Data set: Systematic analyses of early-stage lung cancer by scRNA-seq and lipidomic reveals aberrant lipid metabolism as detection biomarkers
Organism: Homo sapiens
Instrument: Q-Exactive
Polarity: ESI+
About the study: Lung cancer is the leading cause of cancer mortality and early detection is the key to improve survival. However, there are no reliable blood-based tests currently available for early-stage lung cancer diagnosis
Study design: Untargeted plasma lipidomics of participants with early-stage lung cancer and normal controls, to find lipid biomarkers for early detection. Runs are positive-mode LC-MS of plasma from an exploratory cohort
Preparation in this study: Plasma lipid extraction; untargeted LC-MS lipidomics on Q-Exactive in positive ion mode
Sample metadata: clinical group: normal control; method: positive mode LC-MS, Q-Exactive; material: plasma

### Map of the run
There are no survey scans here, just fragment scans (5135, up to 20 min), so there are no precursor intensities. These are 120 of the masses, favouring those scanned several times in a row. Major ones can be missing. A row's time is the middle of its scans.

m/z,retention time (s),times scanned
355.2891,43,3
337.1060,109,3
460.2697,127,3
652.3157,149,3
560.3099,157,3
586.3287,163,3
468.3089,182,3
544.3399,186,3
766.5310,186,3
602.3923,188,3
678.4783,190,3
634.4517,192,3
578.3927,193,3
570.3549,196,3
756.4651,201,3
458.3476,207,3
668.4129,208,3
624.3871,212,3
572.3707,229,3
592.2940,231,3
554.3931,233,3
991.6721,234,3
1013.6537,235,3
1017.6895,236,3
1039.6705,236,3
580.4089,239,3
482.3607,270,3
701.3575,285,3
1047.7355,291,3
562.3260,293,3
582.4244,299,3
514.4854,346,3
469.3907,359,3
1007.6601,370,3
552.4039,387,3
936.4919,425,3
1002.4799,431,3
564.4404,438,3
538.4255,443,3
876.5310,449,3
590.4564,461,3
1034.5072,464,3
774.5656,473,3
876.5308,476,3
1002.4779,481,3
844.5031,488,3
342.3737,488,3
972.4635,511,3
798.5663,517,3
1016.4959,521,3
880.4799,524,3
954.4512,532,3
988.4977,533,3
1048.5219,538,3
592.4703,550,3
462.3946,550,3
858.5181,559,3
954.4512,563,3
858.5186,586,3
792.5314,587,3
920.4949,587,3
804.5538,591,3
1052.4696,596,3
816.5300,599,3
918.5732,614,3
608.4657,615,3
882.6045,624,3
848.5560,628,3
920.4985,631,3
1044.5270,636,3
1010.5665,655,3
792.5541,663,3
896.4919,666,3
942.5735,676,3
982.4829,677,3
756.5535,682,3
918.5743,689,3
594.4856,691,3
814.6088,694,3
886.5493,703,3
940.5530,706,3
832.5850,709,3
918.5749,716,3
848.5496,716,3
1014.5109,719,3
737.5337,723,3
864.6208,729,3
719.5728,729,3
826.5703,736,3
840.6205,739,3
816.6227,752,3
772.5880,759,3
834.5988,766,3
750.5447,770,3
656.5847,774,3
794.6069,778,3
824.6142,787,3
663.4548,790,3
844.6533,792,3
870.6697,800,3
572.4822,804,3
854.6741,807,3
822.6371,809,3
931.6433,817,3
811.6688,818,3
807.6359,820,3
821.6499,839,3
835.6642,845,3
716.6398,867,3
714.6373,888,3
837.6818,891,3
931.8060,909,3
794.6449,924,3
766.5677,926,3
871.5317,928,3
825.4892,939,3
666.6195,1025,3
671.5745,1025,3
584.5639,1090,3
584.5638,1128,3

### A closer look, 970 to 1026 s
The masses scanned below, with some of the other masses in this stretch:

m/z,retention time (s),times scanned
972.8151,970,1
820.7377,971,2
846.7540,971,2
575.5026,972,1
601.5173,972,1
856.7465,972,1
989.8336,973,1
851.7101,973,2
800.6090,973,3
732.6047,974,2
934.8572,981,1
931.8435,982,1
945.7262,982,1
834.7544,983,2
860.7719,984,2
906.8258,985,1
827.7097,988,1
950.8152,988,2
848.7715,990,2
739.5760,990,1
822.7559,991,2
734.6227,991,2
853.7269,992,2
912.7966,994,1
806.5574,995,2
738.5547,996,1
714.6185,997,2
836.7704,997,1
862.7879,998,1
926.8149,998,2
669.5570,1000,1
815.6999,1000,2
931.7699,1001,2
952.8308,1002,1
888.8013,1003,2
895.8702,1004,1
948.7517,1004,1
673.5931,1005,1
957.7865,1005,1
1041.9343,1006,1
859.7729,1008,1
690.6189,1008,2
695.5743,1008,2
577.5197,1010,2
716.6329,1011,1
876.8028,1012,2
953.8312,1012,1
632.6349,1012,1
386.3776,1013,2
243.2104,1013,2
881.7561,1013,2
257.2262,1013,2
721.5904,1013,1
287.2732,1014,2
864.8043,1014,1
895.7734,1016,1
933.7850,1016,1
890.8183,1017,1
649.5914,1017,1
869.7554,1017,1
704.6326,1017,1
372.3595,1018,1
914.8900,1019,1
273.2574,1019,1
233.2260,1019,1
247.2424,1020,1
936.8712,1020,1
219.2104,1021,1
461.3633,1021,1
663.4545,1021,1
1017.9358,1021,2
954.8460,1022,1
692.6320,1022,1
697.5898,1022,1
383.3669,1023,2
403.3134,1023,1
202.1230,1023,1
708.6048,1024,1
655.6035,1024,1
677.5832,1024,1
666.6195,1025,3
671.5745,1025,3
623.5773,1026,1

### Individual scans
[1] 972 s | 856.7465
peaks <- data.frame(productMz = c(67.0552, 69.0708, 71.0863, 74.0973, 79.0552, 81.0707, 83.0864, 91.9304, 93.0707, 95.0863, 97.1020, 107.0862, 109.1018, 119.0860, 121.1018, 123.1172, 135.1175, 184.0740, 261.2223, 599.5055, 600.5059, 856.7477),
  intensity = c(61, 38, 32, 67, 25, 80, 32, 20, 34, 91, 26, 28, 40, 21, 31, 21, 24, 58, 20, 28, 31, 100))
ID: Low-mass fragments fit 135.1175 C10H15+, 123.1172 C9H15+, 121.1018 C9H13+, 119.0860 C9H11+, 109.1018 C8H13+, 107.0862 C8H11+, 97.1020 C7H13+, 95.0863 C7H11+, 93.0707 C7H9+, 83.0864 C6H11+, 81.0707 C6H9+, 79.0552 C6H7+, 74.0973 C4H12N+, 71.0863 C5H11+, 69.0708 C5H9+, 67.0552 C5H7+. Formula: undetermined. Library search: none.

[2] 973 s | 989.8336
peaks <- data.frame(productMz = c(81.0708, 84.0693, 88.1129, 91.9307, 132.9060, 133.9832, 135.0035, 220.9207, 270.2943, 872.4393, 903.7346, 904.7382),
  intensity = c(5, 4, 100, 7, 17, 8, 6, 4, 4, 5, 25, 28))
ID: Ion formula probably C63H109N2O6+. This ion alone may not settle the call.
Peak assignments:
  904.7382 = C58H98NO6+ (loss of C5H11N)
  135.0035 = C2H3N2O5+
  88.1129 = C5H14N+
  81.0708 = C6H9+

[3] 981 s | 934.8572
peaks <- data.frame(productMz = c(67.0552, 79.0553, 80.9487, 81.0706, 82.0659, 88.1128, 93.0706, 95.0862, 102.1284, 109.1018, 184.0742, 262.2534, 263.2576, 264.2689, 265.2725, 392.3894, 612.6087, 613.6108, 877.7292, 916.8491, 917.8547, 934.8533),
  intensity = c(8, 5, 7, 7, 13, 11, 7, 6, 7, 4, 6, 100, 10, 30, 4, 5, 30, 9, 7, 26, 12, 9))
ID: Losses from the precursor: H2O to 916.8491. Low-mass fragments fit 102.1284 C6H16N+, 95.0862 C7H11+, 93.0706 C7H9+, 88.1128 C5H14N+, 82.0659 C5H8N+, 81.0706 C6H9+, 67.0552 C5H7+. Formula: undetermined. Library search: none.

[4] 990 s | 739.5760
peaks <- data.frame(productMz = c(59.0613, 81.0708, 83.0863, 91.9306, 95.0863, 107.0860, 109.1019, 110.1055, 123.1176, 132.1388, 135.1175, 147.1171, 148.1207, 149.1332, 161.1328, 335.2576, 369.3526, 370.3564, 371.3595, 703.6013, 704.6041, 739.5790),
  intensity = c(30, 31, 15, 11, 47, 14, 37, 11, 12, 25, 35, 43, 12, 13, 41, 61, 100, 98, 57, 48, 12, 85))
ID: Losses from the precursor: HCl to 703.6013. Low-mass fragments fit 149.1332 C11H17+, 135.1175 C10H15+, 132.1388 C7H18NO+, 123.1176 C9H15+, 109.1019 C8H13+, 107.0860 C8H11+, 95.0863 C7H11+, 83.0863 C6H11+, 81.0708 C6H9+, 59.0613 C2H7N2+. Formula: undetermined. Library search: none.

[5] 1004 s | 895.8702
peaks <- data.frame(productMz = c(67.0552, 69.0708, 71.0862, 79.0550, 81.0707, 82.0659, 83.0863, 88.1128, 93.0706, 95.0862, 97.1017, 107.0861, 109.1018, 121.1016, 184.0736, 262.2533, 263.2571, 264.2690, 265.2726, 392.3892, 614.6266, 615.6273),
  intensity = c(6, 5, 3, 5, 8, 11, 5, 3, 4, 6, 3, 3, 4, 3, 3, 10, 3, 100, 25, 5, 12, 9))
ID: Low-mass fragments fit 95.0862 C7H11+, 82.0659 C5H8N+, 81.0707 C6H9+, 67.0552 C5H7+. Formula: undetermined. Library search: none.

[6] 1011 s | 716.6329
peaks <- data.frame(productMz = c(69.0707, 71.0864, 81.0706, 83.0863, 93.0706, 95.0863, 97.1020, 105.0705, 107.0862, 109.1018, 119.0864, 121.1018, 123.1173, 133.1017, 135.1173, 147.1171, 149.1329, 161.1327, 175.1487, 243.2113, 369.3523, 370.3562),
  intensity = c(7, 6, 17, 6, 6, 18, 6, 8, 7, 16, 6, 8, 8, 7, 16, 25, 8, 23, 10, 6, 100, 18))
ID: cholesteryl ester; CE 22:5; C49H78O2; [M+NH4]+. Double-bond position and branching are not determined.
Peak assignments:
  369.3523 = C27H45+
  243.2113 = C18H27+
  175.1487 = C13H19+
  161.1327 = C12H17+
  149.1329 = C11H17+
  147.1171 = C11H15+
  135.1173 = C10H15+
  133.1017 = C10H13+
  123.1173 = C9H15+
  121.1018 = C9H13+
  119.0864 = C9H11+
  109.1018 = C8H13+
  107.0862 = C8H11+
  105.0705 = C8H9+
  97.1020 = C7H13+
  95.0863 = C7H11+
  93.0706 = C7H9+
  83.0863 = C6H11+
  81.0706 = C6H9+
  71.0864 = C5H11+
  69.0707 = C5H9+

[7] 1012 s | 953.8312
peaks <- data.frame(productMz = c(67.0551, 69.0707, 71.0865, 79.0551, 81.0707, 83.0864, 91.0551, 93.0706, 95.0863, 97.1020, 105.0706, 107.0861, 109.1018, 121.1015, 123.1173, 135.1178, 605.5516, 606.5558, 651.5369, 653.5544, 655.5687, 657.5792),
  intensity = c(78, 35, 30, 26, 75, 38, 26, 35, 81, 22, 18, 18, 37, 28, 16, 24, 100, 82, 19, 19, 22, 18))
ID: Ion formula probably C61H110NO6+.

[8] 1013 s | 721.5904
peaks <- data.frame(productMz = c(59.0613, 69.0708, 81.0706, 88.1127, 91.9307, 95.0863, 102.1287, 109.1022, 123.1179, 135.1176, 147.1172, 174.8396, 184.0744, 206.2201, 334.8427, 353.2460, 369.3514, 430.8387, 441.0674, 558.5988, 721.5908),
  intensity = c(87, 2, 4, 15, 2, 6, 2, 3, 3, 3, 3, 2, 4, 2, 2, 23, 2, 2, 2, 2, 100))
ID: Appears at about the same time as scan 6, and the two masses fit one molecule, C49H78O2, as [M+NH4]+ there and [M+Na]+ here. The ion is then C49H78NaO2+.

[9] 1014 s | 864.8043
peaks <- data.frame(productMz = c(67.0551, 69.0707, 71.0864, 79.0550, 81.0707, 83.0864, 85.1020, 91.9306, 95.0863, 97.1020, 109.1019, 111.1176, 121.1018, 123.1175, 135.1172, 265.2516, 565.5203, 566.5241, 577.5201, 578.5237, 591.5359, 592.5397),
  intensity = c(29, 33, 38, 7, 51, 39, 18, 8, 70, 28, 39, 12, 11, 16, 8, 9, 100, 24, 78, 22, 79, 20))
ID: Level 3: TG 51:1 | C54H102O6 | [M+NH4]+. Sum composition; the individual chains are not resolved.
Peak assignments:
  591.5359 = C38H71O4+
  577.5201 = C37H69O4+
  565.5203 = C36H69O4+
  135.1172 = C10H15+
  123.1175 = C9H15+
  121.1018 = C9H13+
  111.1176 = C8H15+
  109.1019 = C8H13+
  97.1020 = C7H13+
  95.0863 = C7H11+
  85.1020 = C6H13+
  83.0864 = C6H11+
  81.0707 = C6H9+
  79.0550 = C6H7+
  71.0864 = C5H11+
  69.0707 = C5H9+
  67.0551 = C5H7+

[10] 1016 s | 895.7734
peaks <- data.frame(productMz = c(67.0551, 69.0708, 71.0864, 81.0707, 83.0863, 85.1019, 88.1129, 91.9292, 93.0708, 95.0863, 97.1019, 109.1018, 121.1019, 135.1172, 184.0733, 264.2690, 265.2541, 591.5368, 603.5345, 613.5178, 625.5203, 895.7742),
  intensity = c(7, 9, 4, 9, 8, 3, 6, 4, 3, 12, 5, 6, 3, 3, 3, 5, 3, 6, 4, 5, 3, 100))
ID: Ion formula probably C56H104NaO6+.
Peak assignments:
  895.7742 = precursor
  625.5203 = C39H70NaO4+
  613.5178 = C38H70NaO4+
  265.2541 = C18H33O+
  135.1172 = C10H15+
  121.1019 = C9H13+
  109.1018 = C8H13+
  97.1019 = C7H13+
  95.0863 = C7H11+
  93.0708 = C7H9+
  85.1019 = C6H13+
  83.0863 = C6H11+
  81.0707 = C6H9+
  71.0864 = C5H11+
  69.0708 = C5H9+
  67.0551 = C5H7+

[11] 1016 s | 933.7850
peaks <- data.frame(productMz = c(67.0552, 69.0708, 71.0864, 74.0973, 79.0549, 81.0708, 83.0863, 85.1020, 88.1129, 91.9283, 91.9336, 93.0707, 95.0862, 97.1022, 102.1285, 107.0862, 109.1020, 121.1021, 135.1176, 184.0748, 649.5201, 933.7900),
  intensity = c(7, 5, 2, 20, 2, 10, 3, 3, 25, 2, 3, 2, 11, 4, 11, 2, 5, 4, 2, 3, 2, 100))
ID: Ion formula probably C59H106NaO6+.

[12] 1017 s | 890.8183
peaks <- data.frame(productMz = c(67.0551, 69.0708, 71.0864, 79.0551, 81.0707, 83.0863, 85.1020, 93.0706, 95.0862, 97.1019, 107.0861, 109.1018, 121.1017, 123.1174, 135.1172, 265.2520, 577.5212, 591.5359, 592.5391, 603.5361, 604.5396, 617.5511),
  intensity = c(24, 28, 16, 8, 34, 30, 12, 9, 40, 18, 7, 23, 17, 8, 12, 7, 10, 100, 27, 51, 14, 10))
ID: [M+NH4]+ of TG 53:2, C56H104O6 (rule-based lipid annotation).
Peak assignments:
  617.5511 = C40H73O4+
  603.5361 = C39H71O4+
  591.5359 = C38H71O4+
  577.5212 = C37H69O4+
  135.1172 = C10H15+
  123.1174 = C9H15+
  121.1017 = C9H13+
  109.1018 = C8H13+
  107.0861 = C8H11+
  97.1019 = C7H13+
  95.0862 = C7H11+
  93.0706 = C7H9+
  85.1020 = C6H13+
  83.0863 = C6H11+
  81.0707 = C6H9+
  79.0551 = C6H7+
  71.0864 = C5H11+
  69.0708 = C5H9+
  67.0551 = C5H7+

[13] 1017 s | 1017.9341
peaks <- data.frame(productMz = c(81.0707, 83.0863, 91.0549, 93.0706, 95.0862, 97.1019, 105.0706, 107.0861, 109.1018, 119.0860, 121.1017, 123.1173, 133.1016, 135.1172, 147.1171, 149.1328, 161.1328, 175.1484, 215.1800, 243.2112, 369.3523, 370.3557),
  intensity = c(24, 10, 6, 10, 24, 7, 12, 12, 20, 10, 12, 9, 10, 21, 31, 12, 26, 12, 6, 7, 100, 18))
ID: Low-mass fragments fit 123.1173 C9H15+, 121.1017 C9H13+, 119.0860 C9H11+, 109.1018 C8H13+, 107.0861 C8H11+, 105.0706 C8H9+, 97.1019 C7H13+, 95.0862 C7H11+, 93.0706 C7H9+, 91.0549 C7H7+, 83.0863 C6H11+, 81.0707 C6H9+. Formula: undetermined. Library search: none.

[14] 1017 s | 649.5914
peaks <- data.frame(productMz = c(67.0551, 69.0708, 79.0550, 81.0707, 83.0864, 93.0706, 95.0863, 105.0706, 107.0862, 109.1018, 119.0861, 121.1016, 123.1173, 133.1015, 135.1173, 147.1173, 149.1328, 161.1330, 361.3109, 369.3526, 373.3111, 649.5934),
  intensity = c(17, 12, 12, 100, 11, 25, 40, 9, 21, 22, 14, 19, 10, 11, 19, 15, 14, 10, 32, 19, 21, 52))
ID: A weak lead: CE 18:2, C45H76O2, [M+H]+.
Peak assignments:
  649.5934 = precursor
  373.3111 = C25H41O2+
  369.3526 = C27H45+
  361.3109 = C24H41O2+
  161.1330 = C12H17+
  149.1328 = C11H17+
  147.1173 = C11H15+
  135.1173 = C10H15+
  133.1015 = C10H13+
  123.1173 = C9H15+
  121.1016 = C9H13+
  119.0861 = C9H11+
  109.1018 = C8H13+
  107.0862 = C8H11+
  105.0706 = C8H9+
  95.0863 = C7H11+
  93.0706 = C7H9+
  83.0864 = C6H11+
  81.0707 = C6H9+
  79.0550 = C6H7+
  69.0708 = C5H9+
  67.0551 = C5H7+

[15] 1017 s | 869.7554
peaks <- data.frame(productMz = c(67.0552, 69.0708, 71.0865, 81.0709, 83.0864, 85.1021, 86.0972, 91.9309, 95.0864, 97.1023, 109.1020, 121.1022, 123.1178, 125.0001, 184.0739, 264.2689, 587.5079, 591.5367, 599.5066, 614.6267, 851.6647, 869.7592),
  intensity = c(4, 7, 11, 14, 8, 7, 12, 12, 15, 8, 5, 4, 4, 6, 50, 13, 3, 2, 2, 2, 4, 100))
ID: Comes out with scan 9, and the two masses fit one molecule, C54H102O6, as [M+NH4]+ there and [M+Na]+ here. Without that clue: Low-mass fragments fit 123.1178 C9H15+, 121.1022 C9H13+, 109.1020 C8H13+, 97.1023 C7H13+, 95.0864 C7H11+, 86.0972 C5H12N+, 85.1021 C6H13+, 83.0864 C6H11+, 81.0709 C6H9+, 71.0865 C5H11+, 69.0708 C5H9+, 67.0552 C5H7+. Formula: undetermined. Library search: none.

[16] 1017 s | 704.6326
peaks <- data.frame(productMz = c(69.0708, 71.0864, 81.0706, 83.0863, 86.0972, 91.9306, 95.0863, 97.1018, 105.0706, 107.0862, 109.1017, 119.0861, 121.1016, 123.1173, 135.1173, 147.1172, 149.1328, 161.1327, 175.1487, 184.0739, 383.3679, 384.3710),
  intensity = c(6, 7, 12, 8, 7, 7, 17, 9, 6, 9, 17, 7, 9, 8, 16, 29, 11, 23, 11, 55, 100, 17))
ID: Low-mass fragments fit 135.1173 C10H15+, 123.1173 C9H15+, 121.1016 C9H13+, 119.0861 C9H11+, 109.1017 C8H13+, 107.0862 C8H11+, 105.0706 C8H9+, 97.1018 C7H13+, 95.0863 C7H11+, 86.0972 C5H12N+, 83.0863 C6H11+, 81.0706 C6H9+, 71.0864 C5H11+, 69.0708 C5H9+. Formula: undetermined. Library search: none.

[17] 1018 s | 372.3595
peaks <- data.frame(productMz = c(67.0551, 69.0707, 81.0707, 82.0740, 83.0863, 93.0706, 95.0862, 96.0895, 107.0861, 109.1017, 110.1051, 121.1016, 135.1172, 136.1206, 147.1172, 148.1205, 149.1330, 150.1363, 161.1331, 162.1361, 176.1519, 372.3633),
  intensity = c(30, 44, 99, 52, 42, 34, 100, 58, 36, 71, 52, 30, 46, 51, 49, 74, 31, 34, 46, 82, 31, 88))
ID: Low-mass fragments fit 161.1331 C12H17+, 149.1330 C11H17+, 121.1016 C9H13+, 109.1017 C8H13+, 107.0861 C8H11+, 95.0862 C7H11+, 93.0706 C7H9+, 83.0863 C6H11+, 81.0707 C6H9+, 69.0707 C5H9+, 67.0551 C5H7+. Formula: undetermined. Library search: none.

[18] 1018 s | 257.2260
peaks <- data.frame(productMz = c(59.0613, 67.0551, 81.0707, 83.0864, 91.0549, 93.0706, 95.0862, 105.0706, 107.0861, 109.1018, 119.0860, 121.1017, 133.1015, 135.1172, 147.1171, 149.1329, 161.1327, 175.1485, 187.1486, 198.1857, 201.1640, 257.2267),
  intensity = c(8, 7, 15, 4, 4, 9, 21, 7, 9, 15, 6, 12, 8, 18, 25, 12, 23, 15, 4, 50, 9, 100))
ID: Composition C19H29+; not identified further.
Peak assignments:
  257.2267 = precursor
  201.1640 = C15H21+ (loss of C4H8)
  187.1486 = C14H19+ (loss of C5H10)
  175.1485 = C13H19+ (loss of C6H10)
  161.1327 = C12H17+ (loss of C7H12)
  149.1329 = C11H17+ (loss of C8H12)
  147.1171 = C11H15+ (loss of C8H14)
  135.1172 = C10H15+ (loss of C9H14)
  133.1015 = C10H13+ (loss of C9H16)
  121.1017 = C9H13+ (loss of C10H16)
  119.0860 = C9H11+ (loss of C10H18)
  109.1018 = C8H13+ (loss of C11H16)
  107.0861 = C8H11+ (loss of C11H18)
  105.0706 = C8H9+ (loss of C11H20)
  95.0862 = C7H11+ (loss of C12H18)
  93.0706 = C7H9+ (loss of C12H20)
  91.0549 = C7H7+ (loss of C12H22)
  83.0864 = C6H11+ (loss of C13H18)
  81.0707 = C6H9+ (loss of C13H20)
  67.0551 = C5H7+ (loss of C14H22)
Chance of each structure:
  CC12C=CCC1C1CC=C3CCCCC3(C)C1CC2 as [M+H]+ (0.21)
  Androstenol, CC12C=CCC1C1CCC3CC(O)CCC3(C)C1CC2 as [M+H-H2O]+ (0.07)
  Androstane-3,17-diol, CC12CCC3C(CCC4CC(O)CCC43C)C1CCC2O as [M+H-2H2O]+ (0.06)
  CC12CCCC=C1CCC1C2CCC2(C)C(O)CCC12 as [M+H-H2O]+ (0.04)
  other (0.62)

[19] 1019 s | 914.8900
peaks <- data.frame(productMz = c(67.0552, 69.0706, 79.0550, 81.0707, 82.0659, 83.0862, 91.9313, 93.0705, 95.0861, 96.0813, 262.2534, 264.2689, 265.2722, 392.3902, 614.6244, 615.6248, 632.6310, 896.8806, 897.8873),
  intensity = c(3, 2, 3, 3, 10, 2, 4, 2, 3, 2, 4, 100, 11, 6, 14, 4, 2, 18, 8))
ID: C60H116NO4+; most likely C60H115NO4 as [M+H]+. No structure assigned.
Peak assignments:
  896.8806 = C60H114NO3+ (loss of H2O)
  614.6244 = C42H80NO+
  392.3902 = C26H50NO+
  264.2689 = C18H34N+
  262.2534 = C18H32N+
  82.0659 = C5H8N+
Chance of each structure for C60H115NO4 [M+H]+:
  CCCCCCCCC=CCCCCCCCC(=O)OCC(NC(=O)CCCCCCCCCCCCCCCCCCCCCCC)C(O)C=CCCCCCCCCCCCCC (in silico) (0.18)
  other (0.82)

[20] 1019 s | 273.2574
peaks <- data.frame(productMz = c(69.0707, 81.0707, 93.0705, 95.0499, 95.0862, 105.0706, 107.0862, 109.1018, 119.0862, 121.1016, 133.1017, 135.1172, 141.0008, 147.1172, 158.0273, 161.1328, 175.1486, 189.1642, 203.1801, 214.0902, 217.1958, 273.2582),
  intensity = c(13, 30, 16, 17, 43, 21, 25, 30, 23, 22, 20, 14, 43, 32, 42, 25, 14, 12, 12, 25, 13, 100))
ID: Ion formula probably C20H33+.
Peak assignments:
  273.2582 = precursor
  217.1958 = C16H25+ (loss of C4H8)
  203.1801 = C15H23+ (loss of C5H10)
  189.1642 = C14H21+ (loss of C6H12)
  175.1486 = C13H19+ (loss of C7H14)
  161.1328 = C12H17+ (loss of C8H16)
  147.1172 = C11H15+ (loss of C9H18)
  135.1172 = C10H15+ (loss of C10H18)
  133.1017 = C10H13+ (loss of C10H20)
  121.1016 = C9H13+ (loss of C11H20)
  119.0862 = C9H11+ (loss of C11H22)
  109.1018 = C8H13+ (loss of C12H20)
  107.0862 = C8H11+ (loss of C12H22)
  105.0706 = C8H9+ (loss of C12H24)
  95.0862 = C7H11+ (loss of C13H22)
  93.0705 = C7H9+ (loss of C13H24)
  81.0707 = C6H9+ (loss of C14H24)
  69.0707 = C5H9+

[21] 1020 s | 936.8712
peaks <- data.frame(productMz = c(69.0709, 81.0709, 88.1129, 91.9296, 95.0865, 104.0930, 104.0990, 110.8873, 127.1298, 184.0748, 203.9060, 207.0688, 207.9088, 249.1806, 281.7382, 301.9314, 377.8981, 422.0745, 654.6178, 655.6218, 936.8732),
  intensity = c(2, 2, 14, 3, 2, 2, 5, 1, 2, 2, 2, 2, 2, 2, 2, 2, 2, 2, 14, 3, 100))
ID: Appears at about the same time as scan 19, and together they fit one molecule, C60H115NO4, as [M+H]+ there and [M+Na]+ here. Going by this scan only: Low-mass fragments fit 95.0865 C7H11+, 88.1129 C5H14N+, 81.0709 C6H9+, 69.0709 C5H9+. Formula: undetermined. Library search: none.

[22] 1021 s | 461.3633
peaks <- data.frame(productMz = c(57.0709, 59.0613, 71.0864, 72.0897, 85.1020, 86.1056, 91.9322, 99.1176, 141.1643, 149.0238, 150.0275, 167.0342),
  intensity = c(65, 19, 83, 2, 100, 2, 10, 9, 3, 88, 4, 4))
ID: Tentatively CC(C)CCCCCCCCOC(=O)c1ccccc1C(=O)OCCCCCCCC(C)C or a related isomer (C29H48O4, [M+H]+). Class: Benzene and substituted derivatives.
Peak assignments:
  149.0238 = C8H5O3+
  99.1176 = C7H15+
  85.1020 = C6H13+
  71.0864 = C5H11+
  57.0709 = C4H9+
Chance of each structure for C29H48O4 [M+H]+:
  CC(C)CCCCCCCCOC(=O)c1ccccc1C(=O)OCCCCCCCC(C)C (0.08)
  1-O-decyl 2-O-undecyl benzene-1,2-dicarboxylate, CCCCCCCCCCCOC(=O)c1ccccc1C(=O)OCCCCCCCCCC (0.08)
  CC(C)CCCCCCCCCCOC(=O)c1ccccc1C(=O)OCCCCCC(C)C (0.05)
  1-O-decyl 2-O-(9-methyldecyl) benzene-1,2-dicarboxylate, CCCCCCCCCCOC(=O)c1ccccc1C(=O)OCCCCCCCCC(C)C (0.04)
  2-O-(8-methylnonyl) 1-O-undecyl benzene-1,2-dicarboxylate, CCCCCCCCCCCOC(=O)c1ccccc1C(=O)OCCCCCCCC(C)C (0.03)
  other (0.72)

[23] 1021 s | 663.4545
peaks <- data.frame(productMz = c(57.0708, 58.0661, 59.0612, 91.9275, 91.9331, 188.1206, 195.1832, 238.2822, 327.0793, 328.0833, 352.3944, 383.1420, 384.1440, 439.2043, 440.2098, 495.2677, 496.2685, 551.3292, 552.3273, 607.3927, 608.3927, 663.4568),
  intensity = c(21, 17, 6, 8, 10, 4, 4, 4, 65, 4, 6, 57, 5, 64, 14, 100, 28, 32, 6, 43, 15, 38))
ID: [M+H]+ of C42H63O4P; probably Tris(2,4-di-tert-butylphenyl)phosphate, CC(C)(C)c1ccc(OP(=O)(Oc2ccc(C(C)(C)C)cc2C(C)(C)C)Oc2ccc(C(C)(C)C)cc2C(C)(C)C)c(C(C)(C)C)c1 or a near isomer. Class: Organic phosphoric acids and derivatives.
Peak assignments:
  663.4568 = precursor
  607.3927 = C38H56O4P+ (loss of C4H8)
  551.3292 = C34H48O4P+ (loss of C8H16)
  495.2677 = C30H40O4P+ (loss of C12H24)
  439.2043 = C26H32O4P+
  383.1420 = C22H24O4P+
  327.0793 = C18H16O4P+
  57.0708 = C4H9+
Chance of each structure for C42H63O4P [M+H]+:
  Tris(2,4-di-tert-butylphenyl)phosphate, CC(C)(C)c1ccc(OP(=O)(Oc2ccc(C(C)(C)C)cc2C(C)(C)C)Oc2ccc(C(C)(C)C)cc2C(C)(C)C)c(C(C)(C)C)c1 (0.30)
  tris(3,5-ditert-butylphenyl) phosphate, CC(C)(C)c1cc(OP(=O)(Oc2cc(C(C)(C)C)cc(C(C)(C)C)c2)Oc2cc(C(C)(C)C)cc(C(C)(C)C)c2)cc(C(C)(C)C)c1 (0.05)
  tris[2-(2,4,4-trimethylpentan-2-yl)phenyl] phosphate, CC(C)(C)CC(C)(C)c1ccccc1OP(=O)(Oc1ccccc1C(C)(C)CC(C)(C)C)Oc1ccccc1C(C)(C)CC(C)(C)C (0.05)
  other (0.60)

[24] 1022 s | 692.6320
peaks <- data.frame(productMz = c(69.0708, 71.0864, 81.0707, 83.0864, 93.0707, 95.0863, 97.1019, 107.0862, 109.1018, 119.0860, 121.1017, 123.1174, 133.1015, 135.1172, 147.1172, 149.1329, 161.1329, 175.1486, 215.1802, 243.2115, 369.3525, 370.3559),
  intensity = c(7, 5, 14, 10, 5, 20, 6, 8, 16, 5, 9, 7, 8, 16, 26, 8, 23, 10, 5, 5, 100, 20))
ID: cholesteryl ester; CE 20:3; C47H78O2; [M+NH4]+. The chain is known only by its carbons and double bonds.
Peak assignments:
  369.3525 = C27H45+
  243.2115 = C18H27+
  215.1802 = C16H23+
  175.1486 = C13H19+
  161.1329 = C12H17+
  149.1329 = C11H17+
  147.1172 = C11H15+
  135.1172 = C10H15+
  133.1015 = C10H13+
  123.1174 = C9H15+
  121.1017 = C9H13+
  119.0860 = C9H11+
  109.1018 = C8H13+
  107.0862 = C8H11+
  97.1019 = C7H13+
  95.0863 = C7H11+
  93.0707 = C7H9+
  83.0864 = C6H11+
  81.0707 = C6H9+
  71.0864 = C5H11+
  69.0708 = C5H9+

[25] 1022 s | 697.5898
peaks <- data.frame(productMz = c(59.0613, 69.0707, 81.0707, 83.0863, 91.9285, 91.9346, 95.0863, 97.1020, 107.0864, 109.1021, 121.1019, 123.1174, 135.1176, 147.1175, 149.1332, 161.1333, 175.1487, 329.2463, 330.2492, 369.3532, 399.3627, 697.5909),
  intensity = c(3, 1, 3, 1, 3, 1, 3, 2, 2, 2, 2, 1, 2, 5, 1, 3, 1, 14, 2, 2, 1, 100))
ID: Comes out with scan 24, and the two masses fit one molecule, C47H78O2, as [M+NH4]+ there and [M+Na]+ here. A weak lead: CE 20:3, C47H78O2, [M+Na]+.
Peak assignments:
  697.5909 = precursor
  329.2463 = C20H34NaO2+
  175.1487 = C13H19+
  161.1333 = C12H17+
  149.1332 = C11H17+
  147.1175 = C11H15+
  135.1176 = C10H15+
  123.1174 = C9H15+
  121.1019 = C9H13+
  109.1021 = C8H13+
  107.0864 = C8H11+
  97.1020 = C7H13+
  95.0863 = C7H11+
  83.0863 = C6H11+
  81.0707 = C6H9+
  69.0707 = C5H9+

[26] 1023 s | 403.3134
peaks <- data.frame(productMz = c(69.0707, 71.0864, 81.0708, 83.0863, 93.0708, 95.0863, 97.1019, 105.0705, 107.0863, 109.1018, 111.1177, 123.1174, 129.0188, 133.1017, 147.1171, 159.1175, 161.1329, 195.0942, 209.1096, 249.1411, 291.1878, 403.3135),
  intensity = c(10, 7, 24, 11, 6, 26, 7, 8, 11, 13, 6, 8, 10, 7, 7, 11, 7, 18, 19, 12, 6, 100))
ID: Low-mass fragments fit 159.1175 C12H15+, 133.1017 C10H13+, 123.1174 C9H15+, 111.1177 C8H15+, 109.1018 C8H13+, 107.0863 C8H11+, 105.0705 C8H9+, 97.1019 C7H13+, 95.0863 C7H11+, 93.0708 C7H9+, 83.0863 C6H11+, 81.0708 C6H9+, 71.0864 C5H11+, 69.0707 C5H9+. Candidate ion formulas, none certain: C28H39N2+, score 0.11. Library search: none.

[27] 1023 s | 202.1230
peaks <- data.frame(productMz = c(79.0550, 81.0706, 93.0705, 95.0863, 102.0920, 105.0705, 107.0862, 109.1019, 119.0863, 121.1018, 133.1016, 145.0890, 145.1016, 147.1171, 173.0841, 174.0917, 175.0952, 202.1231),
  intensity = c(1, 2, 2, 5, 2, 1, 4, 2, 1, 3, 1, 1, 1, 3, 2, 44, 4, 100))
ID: C13H16NO+; most likely C13H15NO as [M+H]+. No structure assigned. Class: Quinolines and derivatives.
Peak assignments:
  202.1231 = precursor
  174.0917 = C11H12NO+ (loss of C2H4)
  147.1171 = C11H15+ (loss of C2HNO)
  121.1018 = C9H13+ (loss of C4H3NO)
  109.1019 = C8H13+ (loss of C5H3NO)
  107.0862 = C8H11+ (loss of C5H5NO)
  102.0920 = C5H12NO+ (loss of C8H4)
  95.0863 = C7H11+ (loss of C6H5NO)
  81.0706 = C6H9+ (loss of C7H7NO)
Chance of each structure for C13H15NO [M+H]+:
  6-ethoxy-2,4-dimethylquinoline, CCOc1ccc2nc(C)cc(C)c2c1 (0.45)
  other (0.55)

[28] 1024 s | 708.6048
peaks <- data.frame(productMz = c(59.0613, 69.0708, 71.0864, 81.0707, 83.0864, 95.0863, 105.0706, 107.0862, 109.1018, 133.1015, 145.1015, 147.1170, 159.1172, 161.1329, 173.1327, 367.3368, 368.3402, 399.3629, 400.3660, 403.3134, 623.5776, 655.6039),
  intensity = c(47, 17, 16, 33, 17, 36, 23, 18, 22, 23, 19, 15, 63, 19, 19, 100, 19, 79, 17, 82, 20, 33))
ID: Ion formula probably C44H83ClNO3+.
Peak assignments:
  367.3368 = C27H43+
  173.1327 = C13H17+
  161.1329 = C12H17+
  159.1172 = C12H15+
  147.1170 = C11H15+
  145.1015 = C11H13+
  133.1015 = C10H13+
  109.1018 = C8H13+
  107.0862 = C8H11+
  105.0706 = C8H9+
  95.0863 = C7H11+
  83.0864 = C6H11+
  81.0707 = C6H9+
  71.0864 = C5H11+
  69.0708 = C5H9+

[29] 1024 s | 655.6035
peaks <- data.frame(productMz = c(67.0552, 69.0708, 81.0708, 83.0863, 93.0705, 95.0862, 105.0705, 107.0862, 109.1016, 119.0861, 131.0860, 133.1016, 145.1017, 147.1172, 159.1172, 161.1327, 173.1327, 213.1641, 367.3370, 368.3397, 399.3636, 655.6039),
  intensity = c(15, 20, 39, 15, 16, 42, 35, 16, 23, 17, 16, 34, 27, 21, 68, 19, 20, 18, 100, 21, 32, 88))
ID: C44H79O3+; most likely C44H78O3 as [M+H]+. No structure assigned. Class: Steroids and steroid derivatives.
Peak assignments:
  655.6039 = precursor
  399.3636 = C28H47O+
  367.3370 = C27H43+
  213.1641 = C16H21+
  173.1327 = C13H17+
  161.1327 = C12H17+
  159.1172 = C12H15+
  147.1172 = C11H15+
  145.1017 = C11H13+
  133.1016 = C10H13+
  131.0860 = C10H11+
  119.0861 = C9H11+
  109.1016 = C8H13+
  107.0862 = C8H11+
  105.0705 = C8H9+
  95.0862 = C7H11+
  93.0705 = C7H9+
  83.0863 = C6H11+
  81.0708 = C6H9+
  69.0708 = C5H9+
  67.0552 = C5H7+

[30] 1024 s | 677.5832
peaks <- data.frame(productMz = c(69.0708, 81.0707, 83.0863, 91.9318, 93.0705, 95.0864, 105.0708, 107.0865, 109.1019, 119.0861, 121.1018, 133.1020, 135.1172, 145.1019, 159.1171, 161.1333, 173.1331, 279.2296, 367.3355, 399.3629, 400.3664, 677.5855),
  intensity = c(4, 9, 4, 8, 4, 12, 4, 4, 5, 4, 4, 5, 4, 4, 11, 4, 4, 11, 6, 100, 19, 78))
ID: Comes out with scan 29, and the two masses fit one molecule, C44H78O3, as [M+H]+ there and [M+Na]+ here. That would make the ion C44H78NaO3+.
Peak assignments:
  677.5855 = precursor
  279.2296 = C16H32NaO2+
  159.1171 = C12H15+
  145.1019 = C11H13+
  133.1020 = C10H13+
  121.1018 = C9H13+
  109.1019 = C8H13+
  95.0864 = C7H11+
  93.0705 = C7H9+
  81.0707 = C6H9+

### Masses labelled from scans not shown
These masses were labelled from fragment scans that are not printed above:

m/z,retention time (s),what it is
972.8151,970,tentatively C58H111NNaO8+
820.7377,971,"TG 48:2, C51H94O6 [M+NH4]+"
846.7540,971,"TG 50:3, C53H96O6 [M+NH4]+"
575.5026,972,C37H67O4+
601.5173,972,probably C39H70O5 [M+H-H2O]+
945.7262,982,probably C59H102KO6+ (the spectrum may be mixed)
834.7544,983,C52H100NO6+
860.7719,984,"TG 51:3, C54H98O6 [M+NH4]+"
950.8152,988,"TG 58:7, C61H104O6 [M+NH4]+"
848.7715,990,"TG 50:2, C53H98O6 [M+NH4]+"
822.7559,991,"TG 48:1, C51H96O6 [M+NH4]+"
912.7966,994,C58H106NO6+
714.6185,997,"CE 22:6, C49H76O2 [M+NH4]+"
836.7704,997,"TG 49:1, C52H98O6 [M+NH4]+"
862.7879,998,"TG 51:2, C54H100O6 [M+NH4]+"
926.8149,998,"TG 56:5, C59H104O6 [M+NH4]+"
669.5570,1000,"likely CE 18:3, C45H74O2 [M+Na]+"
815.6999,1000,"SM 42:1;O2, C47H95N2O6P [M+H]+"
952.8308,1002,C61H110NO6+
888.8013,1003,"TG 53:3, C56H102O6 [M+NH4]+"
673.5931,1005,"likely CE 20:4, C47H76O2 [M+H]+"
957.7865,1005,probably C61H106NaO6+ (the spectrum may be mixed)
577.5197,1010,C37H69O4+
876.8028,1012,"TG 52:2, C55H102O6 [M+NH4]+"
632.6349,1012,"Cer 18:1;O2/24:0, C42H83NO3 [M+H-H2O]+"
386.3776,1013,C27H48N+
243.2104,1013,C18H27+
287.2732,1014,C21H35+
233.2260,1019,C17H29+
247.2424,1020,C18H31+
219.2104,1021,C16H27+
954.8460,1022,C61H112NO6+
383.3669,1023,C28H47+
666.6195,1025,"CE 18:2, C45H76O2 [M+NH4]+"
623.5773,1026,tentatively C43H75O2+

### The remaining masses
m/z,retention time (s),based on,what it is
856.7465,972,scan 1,unknown
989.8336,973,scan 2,tentatively C63H109N2O6+
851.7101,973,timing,probably [M+Na]+ of the molecule that gives 846.7540 (TG 50:3)
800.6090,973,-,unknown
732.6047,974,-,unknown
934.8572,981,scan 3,unknown
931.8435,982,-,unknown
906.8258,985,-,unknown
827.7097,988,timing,probably [M+Na]+ of the molecule that gives 822.7559 (TG 48:1)
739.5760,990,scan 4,unknown
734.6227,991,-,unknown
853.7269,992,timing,probably [M+Na]+ of the molecule that gives 848.7715 (TG 50:2)
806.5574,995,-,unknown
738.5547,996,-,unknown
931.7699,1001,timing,probably [M+Na]+ of the molecule that gives 926.8149 (TG 56:5)
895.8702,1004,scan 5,unknown
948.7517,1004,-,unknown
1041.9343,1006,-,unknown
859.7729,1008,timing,probably [M+H]+ of the molecule that gives 876.8028 (TG 52:2)
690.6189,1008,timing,probably [M+NH4]+ of the molecule that gives 673.5931 (likely CE 20:4)
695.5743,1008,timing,probably [M+Na]+ of the molecule that gives 673.5931 (likely CE 20:4)
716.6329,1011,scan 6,"CE 22:5, C49H78O2 [M+NH4]+"
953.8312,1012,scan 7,perhaps an isotope peak of C61H110NO6+
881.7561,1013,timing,probably [M+Na]+ of the molecule that gives 876.8028 (TG 52:2)
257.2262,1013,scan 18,C19H29+
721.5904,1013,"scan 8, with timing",probably [M+Na]+ of the molecule that gives 716.6329 (CE 22:5)
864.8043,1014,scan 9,"TG 51:1, C54H102O6 [M+NH4]+"
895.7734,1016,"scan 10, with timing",probably [M+Na]+ of the molecule that gives 890.8183 (TG 53:2)
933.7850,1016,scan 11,tentatively C59H106NaO6+
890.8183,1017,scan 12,"TG 53:2, C56H104O6 [M+NH4]+"
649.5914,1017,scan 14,"tentatively CE 18:2, C45H76O2 [M+H]+"
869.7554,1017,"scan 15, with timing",probably [M+Na]+ of the molecule that gives 864.8043 (TG 51:1)
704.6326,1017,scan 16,unknown
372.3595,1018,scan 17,unknown
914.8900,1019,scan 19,probably C60H115NO4 [M+H]+
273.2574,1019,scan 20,tentatively C20H33+
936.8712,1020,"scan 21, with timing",probably [M+Na]+ of the molecule that gives 914.8900 (C60H115NO4)
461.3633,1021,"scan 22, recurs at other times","tentatively CC(C)CCCCCCCCOC(=O)c1ccccc1C(=O)OCCCCCCCC(C)C or an isomer, C29H48O4 [M+H]+, usually a lab contaminant (perhaps background, or a peak's tail)"
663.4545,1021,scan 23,"likely Tris(2,4-di-tert-butylphenyl)phosphate or an isomer, C42H63O4P [M+H]+, usually a lab contaminant"
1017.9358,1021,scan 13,unknown
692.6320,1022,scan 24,"CE 20:3, C47H78O2 [M+NH4]+"
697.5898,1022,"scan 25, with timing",probably [M+Na]+ of the molecule that gives 692.6320 (CE 20:3)
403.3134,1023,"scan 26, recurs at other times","unknown (perhaps background, or a peak's tail)"
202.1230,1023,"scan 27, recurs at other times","probably C13H15NO [M+H]+ (perhaps background, or a peak's tail)"
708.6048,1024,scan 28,tentatively C44H83ClNO3+
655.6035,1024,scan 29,probably C44H78O3 [M+H]+
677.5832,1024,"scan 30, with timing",probably [M+Na]+ of the molecule that gives 655.6035 (C44H78O3)
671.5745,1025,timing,probably [M+Na]+ of the molecule that gives 666.6195 (CE 18:2)

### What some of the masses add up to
- At 971 s, 2 masses probably come from one molecule, TG 50:3 (C53H96O6): 846.7540 [M+NH4]+ and 851.7101 [M+Na]+.
- At 990 s, 2 masses probably come from one molecule, TG 50:2 (C53H98O6): 848.7715 [M+NH4]+ and 853.7269 [M+Na]+.
- At 991 s, 2 masses probably come from one molecule, TG 48:1 (C51H96O6): 822.7559 [M+NH4]+ and 827.7097 [M+Na]+.
- At 998 s, 2 masses probably come from one molecule, TG 56:5 (C59H104O6): 926.8149 [M+NH4]+ and 931.7699 [M+Na]+.
- At 1005 s, 3 masses probably come from one molecule, likely CE 20:4 (C47H76O2): 673.5931 [M+H]+, 695.5743 [M+Na]+ and 690.6189 [M+NH4]+.
- At 1011 s, 2 masses probably come from one molecule, CE 22:5 (C49H78O2): 716.6329 [M+NH4]+ and 721.5904 [M+Na]+.
- At 1012 s, 3 masses probably come from one molecule, TG 52:2 (C55H102O6): 876.8028 [M+NH4]+, 859.7729 [M+H]+ and 881.7561 [M+Na]+.
- At 1014 s, 2 masses probably come from one molecule, TG 51:1 (C54H102O6): 864.8043 [M+NH4]+ and 869.7554 [M+Na]+.
- At 1017 s, 2 masses probably come from one molecule, TG 53:2 (C56H104O6): 890.8183 [M+NH4]+ and 895.7734 [M+Na]+.
- At 1019 s, 2 masses probably come from one molecule, C60H115NO4: 914.8900 [M+H]+ and 936.8712 [M+Na]+.
- At 1022 s, 2 masses probably come from one molecule, CE 20:3 (C47H78O2): 692.6320 [M+NH4]+ and 697.5898 [M+Na]+.
- At 1024 s, 2 masses probably come from one molecule, C44H78O3: 655.6035 [M+H]+ and 677.5832 [M+Na]+.
- At 1025 s, 2 masses probably come from one molecule, CE 18:2 (C45H76O2): 666.6195 [M+NH4]+ and 671.5745 [M+Na]+.